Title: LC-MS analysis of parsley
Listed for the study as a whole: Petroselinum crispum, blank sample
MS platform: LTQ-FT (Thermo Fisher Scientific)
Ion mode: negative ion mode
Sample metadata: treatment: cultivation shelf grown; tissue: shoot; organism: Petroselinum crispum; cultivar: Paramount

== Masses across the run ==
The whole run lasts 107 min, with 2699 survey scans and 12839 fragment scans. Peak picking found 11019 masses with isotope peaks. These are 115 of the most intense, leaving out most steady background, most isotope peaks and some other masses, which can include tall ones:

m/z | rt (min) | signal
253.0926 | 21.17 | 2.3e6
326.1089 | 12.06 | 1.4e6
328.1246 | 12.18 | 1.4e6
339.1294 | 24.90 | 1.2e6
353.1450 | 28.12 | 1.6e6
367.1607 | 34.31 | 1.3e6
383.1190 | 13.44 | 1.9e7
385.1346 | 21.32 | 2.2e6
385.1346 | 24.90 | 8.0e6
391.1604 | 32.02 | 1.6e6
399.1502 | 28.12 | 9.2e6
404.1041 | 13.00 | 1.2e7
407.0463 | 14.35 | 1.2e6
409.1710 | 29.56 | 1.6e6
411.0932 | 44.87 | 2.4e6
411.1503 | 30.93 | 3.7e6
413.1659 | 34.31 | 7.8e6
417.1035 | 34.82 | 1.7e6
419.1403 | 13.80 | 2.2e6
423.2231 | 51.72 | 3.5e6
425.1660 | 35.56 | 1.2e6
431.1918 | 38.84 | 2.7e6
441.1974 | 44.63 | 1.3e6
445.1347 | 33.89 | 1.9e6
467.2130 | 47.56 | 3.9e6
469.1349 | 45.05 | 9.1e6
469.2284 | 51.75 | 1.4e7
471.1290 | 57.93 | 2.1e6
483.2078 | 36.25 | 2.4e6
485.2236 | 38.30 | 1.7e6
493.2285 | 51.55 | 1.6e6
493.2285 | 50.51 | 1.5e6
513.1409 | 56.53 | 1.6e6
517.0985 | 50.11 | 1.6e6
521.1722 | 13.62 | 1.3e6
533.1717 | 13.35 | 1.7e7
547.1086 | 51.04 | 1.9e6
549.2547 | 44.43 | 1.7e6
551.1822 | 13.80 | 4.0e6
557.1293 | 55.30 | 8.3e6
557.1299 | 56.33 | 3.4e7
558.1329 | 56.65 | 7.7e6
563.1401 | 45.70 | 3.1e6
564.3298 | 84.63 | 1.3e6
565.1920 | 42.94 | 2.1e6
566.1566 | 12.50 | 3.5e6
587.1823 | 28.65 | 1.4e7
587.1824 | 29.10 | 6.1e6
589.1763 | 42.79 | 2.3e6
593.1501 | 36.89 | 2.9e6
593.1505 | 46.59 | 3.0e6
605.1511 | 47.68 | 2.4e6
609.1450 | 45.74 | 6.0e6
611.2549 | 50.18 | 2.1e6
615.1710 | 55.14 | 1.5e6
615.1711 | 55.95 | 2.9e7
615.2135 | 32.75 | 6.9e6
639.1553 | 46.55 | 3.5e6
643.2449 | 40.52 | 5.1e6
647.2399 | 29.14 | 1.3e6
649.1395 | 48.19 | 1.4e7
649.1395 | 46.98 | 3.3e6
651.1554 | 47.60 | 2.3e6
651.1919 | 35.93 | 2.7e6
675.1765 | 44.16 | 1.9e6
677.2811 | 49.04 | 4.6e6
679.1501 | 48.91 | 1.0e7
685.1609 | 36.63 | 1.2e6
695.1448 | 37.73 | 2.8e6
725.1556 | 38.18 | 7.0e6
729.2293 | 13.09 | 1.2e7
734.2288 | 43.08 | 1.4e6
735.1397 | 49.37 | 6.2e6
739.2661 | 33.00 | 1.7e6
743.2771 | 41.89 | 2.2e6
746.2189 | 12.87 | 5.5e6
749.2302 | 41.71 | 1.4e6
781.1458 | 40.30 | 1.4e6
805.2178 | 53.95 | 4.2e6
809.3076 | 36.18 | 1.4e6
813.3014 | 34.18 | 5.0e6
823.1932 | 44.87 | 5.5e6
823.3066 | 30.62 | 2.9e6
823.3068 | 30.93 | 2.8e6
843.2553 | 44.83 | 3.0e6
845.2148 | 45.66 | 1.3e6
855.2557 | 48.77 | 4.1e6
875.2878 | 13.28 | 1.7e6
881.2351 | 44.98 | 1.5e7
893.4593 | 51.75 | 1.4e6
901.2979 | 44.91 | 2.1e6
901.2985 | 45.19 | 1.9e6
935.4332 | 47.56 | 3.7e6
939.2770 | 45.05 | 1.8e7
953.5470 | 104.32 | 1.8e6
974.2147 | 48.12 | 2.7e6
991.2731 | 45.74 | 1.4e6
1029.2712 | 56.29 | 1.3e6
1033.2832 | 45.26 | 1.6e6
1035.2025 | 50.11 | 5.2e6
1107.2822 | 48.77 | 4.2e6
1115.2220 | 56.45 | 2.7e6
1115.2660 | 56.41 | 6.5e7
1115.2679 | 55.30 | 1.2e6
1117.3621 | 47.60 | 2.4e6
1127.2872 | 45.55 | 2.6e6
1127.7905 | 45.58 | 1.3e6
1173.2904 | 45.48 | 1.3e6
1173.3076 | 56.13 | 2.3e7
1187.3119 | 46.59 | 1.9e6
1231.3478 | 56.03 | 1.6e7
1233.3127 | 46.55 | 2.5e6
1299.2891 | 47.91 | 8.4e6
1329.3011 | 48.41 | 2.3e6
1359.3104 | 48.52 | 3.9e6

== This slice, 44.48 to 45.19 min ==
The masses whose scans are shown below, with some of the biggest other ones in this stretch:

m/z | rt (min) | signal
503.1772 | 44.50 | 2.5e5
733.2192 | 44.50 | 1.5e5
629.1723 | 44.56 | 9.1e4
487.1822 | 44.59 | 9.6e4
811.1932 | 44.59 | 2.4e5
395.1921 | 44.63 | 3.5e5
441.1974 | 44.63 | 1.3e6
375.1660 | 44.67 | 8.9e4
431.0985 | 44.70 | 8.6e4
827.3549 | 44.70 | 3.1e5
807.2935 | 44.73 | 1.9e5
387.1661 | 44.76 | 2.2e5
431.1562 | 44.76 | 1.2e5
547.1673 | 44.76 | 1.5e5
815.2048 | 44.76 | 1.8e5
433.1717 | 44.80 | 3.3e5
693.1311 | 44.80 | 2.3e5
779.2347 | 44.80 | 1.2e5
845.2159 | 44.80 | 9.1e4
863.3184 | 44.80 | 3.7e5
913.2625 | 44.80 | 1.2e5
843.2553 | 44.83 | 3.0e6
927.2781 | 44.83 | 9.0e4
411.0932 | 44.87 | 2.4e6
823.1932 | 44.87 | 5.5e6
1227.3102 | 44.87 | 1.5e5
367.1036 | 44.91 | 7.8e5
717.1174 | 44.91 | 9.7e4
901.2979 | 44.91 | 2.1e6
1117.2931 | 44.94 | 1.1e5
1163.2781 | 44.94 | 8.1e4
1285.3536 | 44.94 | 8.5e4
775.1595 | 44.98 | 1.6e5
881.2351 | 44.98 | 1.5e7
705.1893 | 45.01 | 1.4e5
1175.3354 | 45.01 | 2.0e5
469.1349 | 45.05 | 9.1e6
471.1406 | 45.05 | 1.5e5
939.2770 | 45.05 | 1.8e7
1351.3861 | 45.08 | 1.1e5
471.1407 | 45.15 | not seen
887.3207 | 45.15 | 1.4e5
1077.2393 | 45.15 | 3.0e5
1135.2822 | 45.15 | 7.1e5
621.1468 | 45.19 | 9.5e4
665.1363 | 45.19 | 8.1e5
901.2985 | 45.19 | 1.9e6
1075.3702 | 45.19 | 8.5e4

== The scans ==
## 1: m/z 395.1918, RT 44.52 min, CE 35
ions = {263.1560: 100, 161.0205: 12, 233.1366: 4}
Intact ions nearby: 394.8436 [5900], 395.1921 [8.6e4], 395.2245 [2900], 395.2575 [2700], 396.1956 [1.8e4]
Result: Ion formula probably C17H31O10-. This scan alone may not settle the call. Some main peaks are unassigned, so the spectrum may be mixed.

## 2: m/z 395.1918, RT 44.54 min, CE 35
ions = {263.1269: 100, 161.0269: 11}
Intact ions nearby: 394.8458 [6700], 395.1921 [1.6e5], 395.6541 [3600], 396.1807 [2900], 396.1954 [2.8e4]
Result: Ion formula probably C17H31O10-. This scan alone may not settle the call.

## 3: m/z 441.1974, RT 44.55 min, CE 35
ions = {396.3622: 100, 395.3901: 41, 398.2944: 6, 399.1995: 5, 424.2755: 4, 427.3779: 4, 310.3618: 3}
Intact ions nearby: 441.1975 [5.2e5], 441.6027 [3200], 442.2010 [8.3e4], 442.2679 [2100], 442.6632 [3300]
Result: Ion formula probably C18H33O12-. This ion alone may not settle the call. Some main peaks are unassigned, so the spectrum may be mixed.

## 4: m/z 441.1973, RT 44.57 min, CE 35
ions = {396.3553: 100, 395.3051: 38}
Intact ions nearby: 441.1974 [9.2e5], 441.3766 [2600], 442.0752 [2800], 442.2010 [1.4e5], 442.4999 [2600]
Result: Ion formula probably C18H33O12-. This ion alone may not settle the call. Some main peaks are unassigned, so the spectrum may be mixed.

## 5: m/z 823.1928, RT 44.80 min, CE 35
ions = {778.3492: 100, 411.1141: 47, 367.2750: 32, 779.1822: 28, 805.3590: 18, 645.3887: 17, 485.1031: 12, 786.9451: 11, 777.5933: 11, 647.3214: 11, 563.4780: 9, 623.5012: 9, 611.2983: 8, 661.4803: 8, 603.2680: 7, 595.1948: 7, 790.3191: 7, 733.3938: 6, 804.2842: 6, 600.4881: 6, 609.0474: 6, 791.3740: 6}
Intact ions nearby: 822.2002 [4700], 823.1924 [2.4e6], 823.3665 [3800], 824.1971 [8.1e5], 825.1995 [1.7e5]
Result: Ion formula probably C36H39O22-. Some main peaks are unassigned, so the spectrum may be mixed.

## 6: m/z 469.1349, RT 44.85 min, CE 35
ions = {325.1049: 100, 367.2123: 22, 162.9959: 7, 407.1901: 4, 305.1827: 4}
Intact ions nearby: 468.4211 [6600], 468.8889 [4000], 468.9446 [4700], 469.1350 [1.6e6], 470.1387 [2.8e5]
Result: Ion formula C21H25O12-; adduct and structure open. This scan alone may not settle the call. Some main peaks are unassigned, so the spectrum may be mixed.

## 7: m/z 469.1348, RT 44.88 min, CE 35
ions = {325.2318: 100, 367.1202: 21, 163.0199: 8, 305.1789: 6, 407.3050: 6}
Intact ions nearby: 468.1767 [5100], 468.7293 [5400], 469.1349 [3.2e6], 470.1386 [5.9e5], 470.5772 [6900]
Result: Ion formula C21H25O12-; adduct and structure open. This scan alone may not settle the call. Some main peaks are unassigned, so the spectrum may be mixed.

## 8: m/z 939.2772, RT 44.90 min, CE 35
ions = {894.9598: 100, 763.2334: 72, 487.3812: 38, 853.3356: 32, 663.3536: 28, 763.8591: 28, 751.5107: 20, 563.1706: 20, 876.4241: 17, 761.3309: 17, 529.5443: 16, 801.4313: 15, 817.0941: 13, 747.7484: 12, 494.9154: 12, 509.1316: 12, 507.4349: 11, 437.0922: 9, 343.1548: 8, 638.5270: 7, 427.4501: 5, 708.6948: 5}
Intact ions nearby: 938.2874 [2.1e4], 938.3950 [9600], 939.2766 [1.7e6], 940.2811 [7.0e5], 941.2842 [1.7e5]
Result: Likely formula C42H52O24 ([M-H]-, ion C42H51O24-). Some main peaks are unassigned, so the spectrum may be mixed.

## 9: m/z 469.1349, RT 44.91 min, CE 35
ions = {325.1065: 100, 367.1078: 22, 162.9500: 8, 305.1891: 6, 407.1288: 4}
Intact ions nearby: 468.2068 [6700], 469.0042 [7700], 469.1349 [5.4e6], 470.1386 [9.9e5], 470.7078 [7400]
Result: Ion formula C21H25O12-; adduct and structure open. This scan alone may not settle the call.

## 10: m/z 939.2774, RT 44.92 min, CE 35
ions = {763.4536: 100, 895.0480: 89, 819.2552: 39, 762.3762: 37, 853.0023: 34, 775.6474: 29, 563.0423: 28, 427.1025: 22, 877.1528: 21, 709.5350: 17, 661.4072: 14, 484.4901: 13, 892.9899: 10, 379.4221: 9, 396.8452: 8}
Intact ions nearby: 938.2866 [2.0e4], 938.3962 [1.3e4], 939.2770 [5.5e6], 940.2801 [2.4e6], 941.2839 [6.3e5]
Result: Ion formula probably C42H51O24-. This scan alone may not settle the call. Some main peaks are unassigned, so the spectrum may be mixed.

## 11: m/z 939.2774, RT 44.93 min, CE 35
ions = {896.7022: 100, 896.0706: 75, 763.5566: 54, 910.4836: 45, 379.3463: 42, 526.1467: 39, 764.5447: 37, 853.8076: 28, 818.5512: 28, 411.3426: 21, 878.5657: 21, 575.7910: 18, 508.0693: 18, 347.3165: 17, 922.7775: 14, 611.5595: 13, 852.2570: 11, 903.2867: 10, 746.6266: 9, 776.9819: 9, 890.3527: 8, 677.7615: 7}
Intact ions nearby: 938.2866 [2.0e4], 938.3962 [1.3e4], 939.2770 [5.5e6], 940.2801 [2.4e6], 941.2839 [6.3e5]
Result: Ion formula probably C42H51O24-. Some main peaks are unassigned, so the spectrum may be mixed.

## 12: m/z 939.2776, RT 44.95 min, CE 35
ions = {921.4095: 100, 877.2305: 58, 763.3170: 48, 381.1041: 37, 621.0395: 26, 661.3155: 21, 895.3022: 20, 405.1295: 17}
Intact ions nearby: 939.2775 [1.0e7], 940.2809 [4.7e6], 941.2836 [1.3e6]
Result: Ion formula probably C42H51O24-. This scan alone may not settle the call. Some main peaks are unassigned, so the spectrum may be mixed.

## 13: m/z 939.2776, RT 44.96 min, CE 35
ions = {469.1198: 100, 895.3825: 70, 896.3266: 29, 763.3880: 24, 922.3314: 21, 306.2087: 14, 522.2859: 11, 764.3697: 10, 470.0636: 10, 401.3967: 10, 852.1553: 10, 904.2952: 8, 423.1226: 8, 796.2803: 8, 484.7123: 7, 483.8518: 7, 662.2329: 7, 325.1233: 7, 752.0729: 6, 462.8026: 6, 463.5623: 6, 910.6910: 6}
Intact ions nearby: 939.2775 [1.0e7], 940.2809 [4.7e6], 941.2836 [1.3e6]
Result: Ion formula probably C42H51O24-. Some main peaks are unassigned, so the spectrum may be mixed.

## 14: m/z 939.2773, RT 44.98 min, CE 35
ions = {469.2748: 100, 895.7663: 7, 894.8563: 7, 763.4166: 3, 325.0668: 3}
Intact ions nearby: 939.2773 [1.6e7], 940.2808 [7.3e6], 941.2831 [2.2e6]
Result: Ion formula probably C42H51O24-. (p = 0.68).
Peak formulas, by exact mass:
- 469.2748: C32H37O3-

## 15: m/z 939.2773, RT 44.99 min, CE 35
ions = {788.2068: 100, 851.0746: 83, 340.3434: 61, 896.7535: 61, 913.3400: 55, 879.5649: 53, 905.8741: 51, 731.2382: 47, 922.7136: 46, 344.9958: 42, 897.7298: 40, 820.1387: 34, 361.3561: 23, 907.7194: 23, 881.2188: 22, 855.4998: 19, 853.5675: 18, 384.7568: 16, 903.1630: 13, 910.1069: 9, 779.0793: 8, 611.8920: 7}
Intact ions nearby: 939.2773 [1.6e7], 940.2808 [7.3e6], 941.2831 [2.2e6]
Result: Ion formula probably C42H51O24-. This scan alone may not settle the call. Some main peaks are unassigned, so the spectrum may be mixed.

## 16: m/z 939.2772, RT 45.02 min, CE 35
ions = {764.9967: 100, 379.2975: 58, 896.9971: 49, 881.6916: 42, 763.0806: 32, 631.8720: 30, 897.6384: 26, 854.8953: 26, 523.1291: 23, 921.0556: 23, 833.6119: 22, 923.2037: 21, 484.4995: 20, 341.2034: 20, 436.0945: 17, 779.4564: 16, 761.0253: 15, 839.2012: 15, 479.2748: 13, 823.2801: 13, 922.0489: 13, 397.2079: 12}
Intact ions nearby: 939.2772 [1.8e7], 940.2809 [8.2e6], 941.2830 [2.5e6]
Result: Ion formula probably C42H51O24-. This scan alone may not settle the call. Some main peaks are unassigned, so the spectrum may be mixed.

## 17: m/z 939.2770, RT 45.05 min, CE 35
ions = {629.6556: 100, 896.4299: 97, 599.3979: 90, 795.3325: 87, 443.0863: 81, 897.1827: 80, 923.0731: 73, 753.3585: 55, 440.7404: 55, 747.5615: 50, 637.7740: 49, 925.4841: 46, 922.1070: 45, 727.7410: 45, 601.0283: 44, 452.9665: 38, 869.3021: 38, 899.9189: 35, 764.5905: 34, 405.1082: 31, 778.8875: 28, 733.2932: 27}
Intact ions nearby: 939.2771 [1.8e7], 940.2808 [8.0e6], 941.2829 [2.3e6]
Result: Ion formula probably C42H51O24-. This scan alone may not settle the call. Some main peaks are unassigned, so the spectrum may be mixed.

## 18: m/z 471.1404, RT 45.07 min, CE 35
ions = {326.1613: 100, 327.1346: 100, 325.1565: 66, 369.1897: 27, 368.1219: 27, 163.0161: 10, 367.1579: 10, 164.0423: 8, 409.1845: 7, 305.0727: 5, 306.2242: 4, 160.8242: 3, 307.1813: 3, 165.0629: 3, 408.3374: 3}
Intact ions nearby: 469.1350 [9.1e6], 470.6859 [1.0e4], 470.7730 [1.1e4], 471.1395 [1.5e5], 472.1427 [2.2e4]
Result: Ion formula C21H25O12-; adduct and structure open. What was isolated is the M+2 isotope of that ion.

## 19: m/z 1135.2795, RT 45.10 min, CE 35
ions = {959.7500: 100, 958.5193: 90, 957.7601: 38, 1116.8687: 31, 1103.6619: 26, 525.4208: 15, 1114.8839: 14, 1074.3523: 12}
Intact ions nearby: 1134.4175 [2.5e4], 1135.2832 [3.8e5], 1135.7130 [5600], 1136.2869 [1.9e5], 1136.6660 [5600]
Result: Ion formula probably C50H55O30-. This scan alone may not settle the call. Some main peaks are unassigned, so the spectrum may be mixed.

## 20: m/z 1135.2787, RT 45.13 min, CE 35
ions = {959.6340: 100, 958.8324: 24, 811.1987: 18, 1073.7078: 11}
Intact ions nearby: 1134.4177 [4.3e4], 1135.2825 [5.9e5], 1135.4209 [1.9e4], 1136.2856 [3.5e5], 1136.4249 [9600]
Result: Ion formula probably C50H55O30-. Some main peaks are unassigned, so the spectrum may be mixed.

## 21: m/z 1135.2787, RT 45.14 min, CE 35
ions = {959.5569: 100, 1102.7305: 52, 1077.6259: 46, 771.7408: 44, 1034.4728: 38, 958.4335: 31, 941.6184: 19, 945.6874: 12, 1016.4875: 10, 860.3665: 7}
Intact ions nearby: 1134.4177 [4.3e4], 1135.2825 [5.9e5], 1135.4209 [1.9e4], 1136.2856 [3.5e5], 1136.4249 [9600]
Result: Ion formula probably C50H55O30-. This scan alone may not settle the call. Some main peaks are unassigned, so the spectrum may be mixed.

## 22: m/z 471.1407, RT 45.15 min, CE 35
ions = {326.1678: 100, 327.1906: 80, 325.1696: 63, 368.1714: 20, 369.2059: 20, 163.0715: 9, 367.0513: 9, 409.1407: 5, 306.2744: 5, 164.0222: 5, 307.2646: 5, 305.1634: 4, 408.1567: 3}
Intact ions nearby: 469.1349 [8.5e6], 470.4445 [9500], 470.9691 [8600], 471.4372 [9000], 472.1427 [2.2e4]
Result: Ion formula probably C21H25O12-. What was isolated is the M+2 isotope of that ion.

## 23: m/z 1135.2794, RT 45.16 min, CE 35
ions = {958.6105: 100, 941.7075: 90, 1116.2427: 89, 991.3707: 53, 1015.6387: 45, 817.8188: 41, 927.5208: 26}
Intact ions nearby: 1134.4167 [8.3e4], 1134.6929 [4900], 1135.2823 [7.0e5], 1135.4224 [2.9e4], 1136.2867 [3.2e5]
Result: Ion formula probably C50H55O30-. This scan alone may not settle the call. Some main peaks are unassigned, so the spectrum may be mixed.

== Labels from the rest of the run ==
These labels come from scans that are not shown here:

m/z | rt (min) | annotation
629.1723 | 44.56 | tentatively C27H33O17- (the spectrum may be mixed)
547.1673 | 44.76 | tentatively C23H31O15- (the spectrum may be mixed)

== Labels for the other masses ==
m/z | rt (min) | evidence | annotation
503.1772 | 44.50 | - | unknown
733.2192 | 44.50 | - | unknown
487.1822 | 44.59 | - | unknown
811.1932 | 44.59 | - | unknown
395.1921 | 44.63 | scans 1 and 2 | tentatively C17H31O10- (the spectrum may be mixed)
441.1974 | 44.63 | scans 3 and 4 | tentatively C18H33O12- (the spectrum may be mixed)
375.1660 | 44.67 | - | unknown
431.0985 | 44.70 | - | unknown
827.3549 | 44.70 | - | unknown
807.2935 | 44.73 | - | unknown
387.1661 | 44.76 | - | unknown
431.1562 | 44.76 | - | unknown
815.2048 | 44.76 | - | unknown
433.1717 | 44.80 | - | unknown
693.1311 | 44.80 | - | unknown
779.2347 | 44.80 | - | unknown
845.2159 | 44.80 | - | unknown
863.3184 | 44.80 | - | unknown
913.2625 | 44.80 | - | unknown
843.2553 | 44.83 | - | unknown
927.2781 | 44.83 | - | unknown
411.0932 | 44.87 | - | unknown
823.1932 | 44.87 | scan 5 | tentatively C36H39O22- (the spectrum may be mixed)
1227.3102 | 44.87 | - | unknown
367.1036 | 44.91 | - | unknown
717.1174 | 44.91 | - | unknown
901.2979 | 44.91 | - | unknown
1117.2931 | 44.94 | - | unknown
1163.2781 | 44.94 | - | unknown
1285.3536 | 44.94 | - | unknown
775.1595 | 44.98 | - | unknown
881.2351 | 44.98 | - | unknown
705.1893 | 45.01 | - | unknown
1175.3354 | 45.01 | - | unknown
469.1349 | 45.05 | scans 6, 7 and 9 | probably C21H25O12- (the spectrum may be mixed)
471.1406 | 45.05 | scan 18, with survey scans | probably an isotope peak of 469.1349
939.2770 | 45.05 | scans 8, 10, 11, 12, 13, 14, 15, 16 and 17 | probably C42H52O24 [M-H]- (the spectrum may be mixed)
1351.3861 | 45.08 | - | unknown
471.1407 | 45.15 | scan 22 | perhaps an isotope peak of C21H25O12- (not in the survey scan, so doubtful)
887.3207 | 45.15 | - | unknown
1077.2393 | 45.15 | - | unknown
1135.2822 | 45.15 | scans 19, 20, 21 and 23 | tentatively C50H55O30- (the spectrum may be mixed)
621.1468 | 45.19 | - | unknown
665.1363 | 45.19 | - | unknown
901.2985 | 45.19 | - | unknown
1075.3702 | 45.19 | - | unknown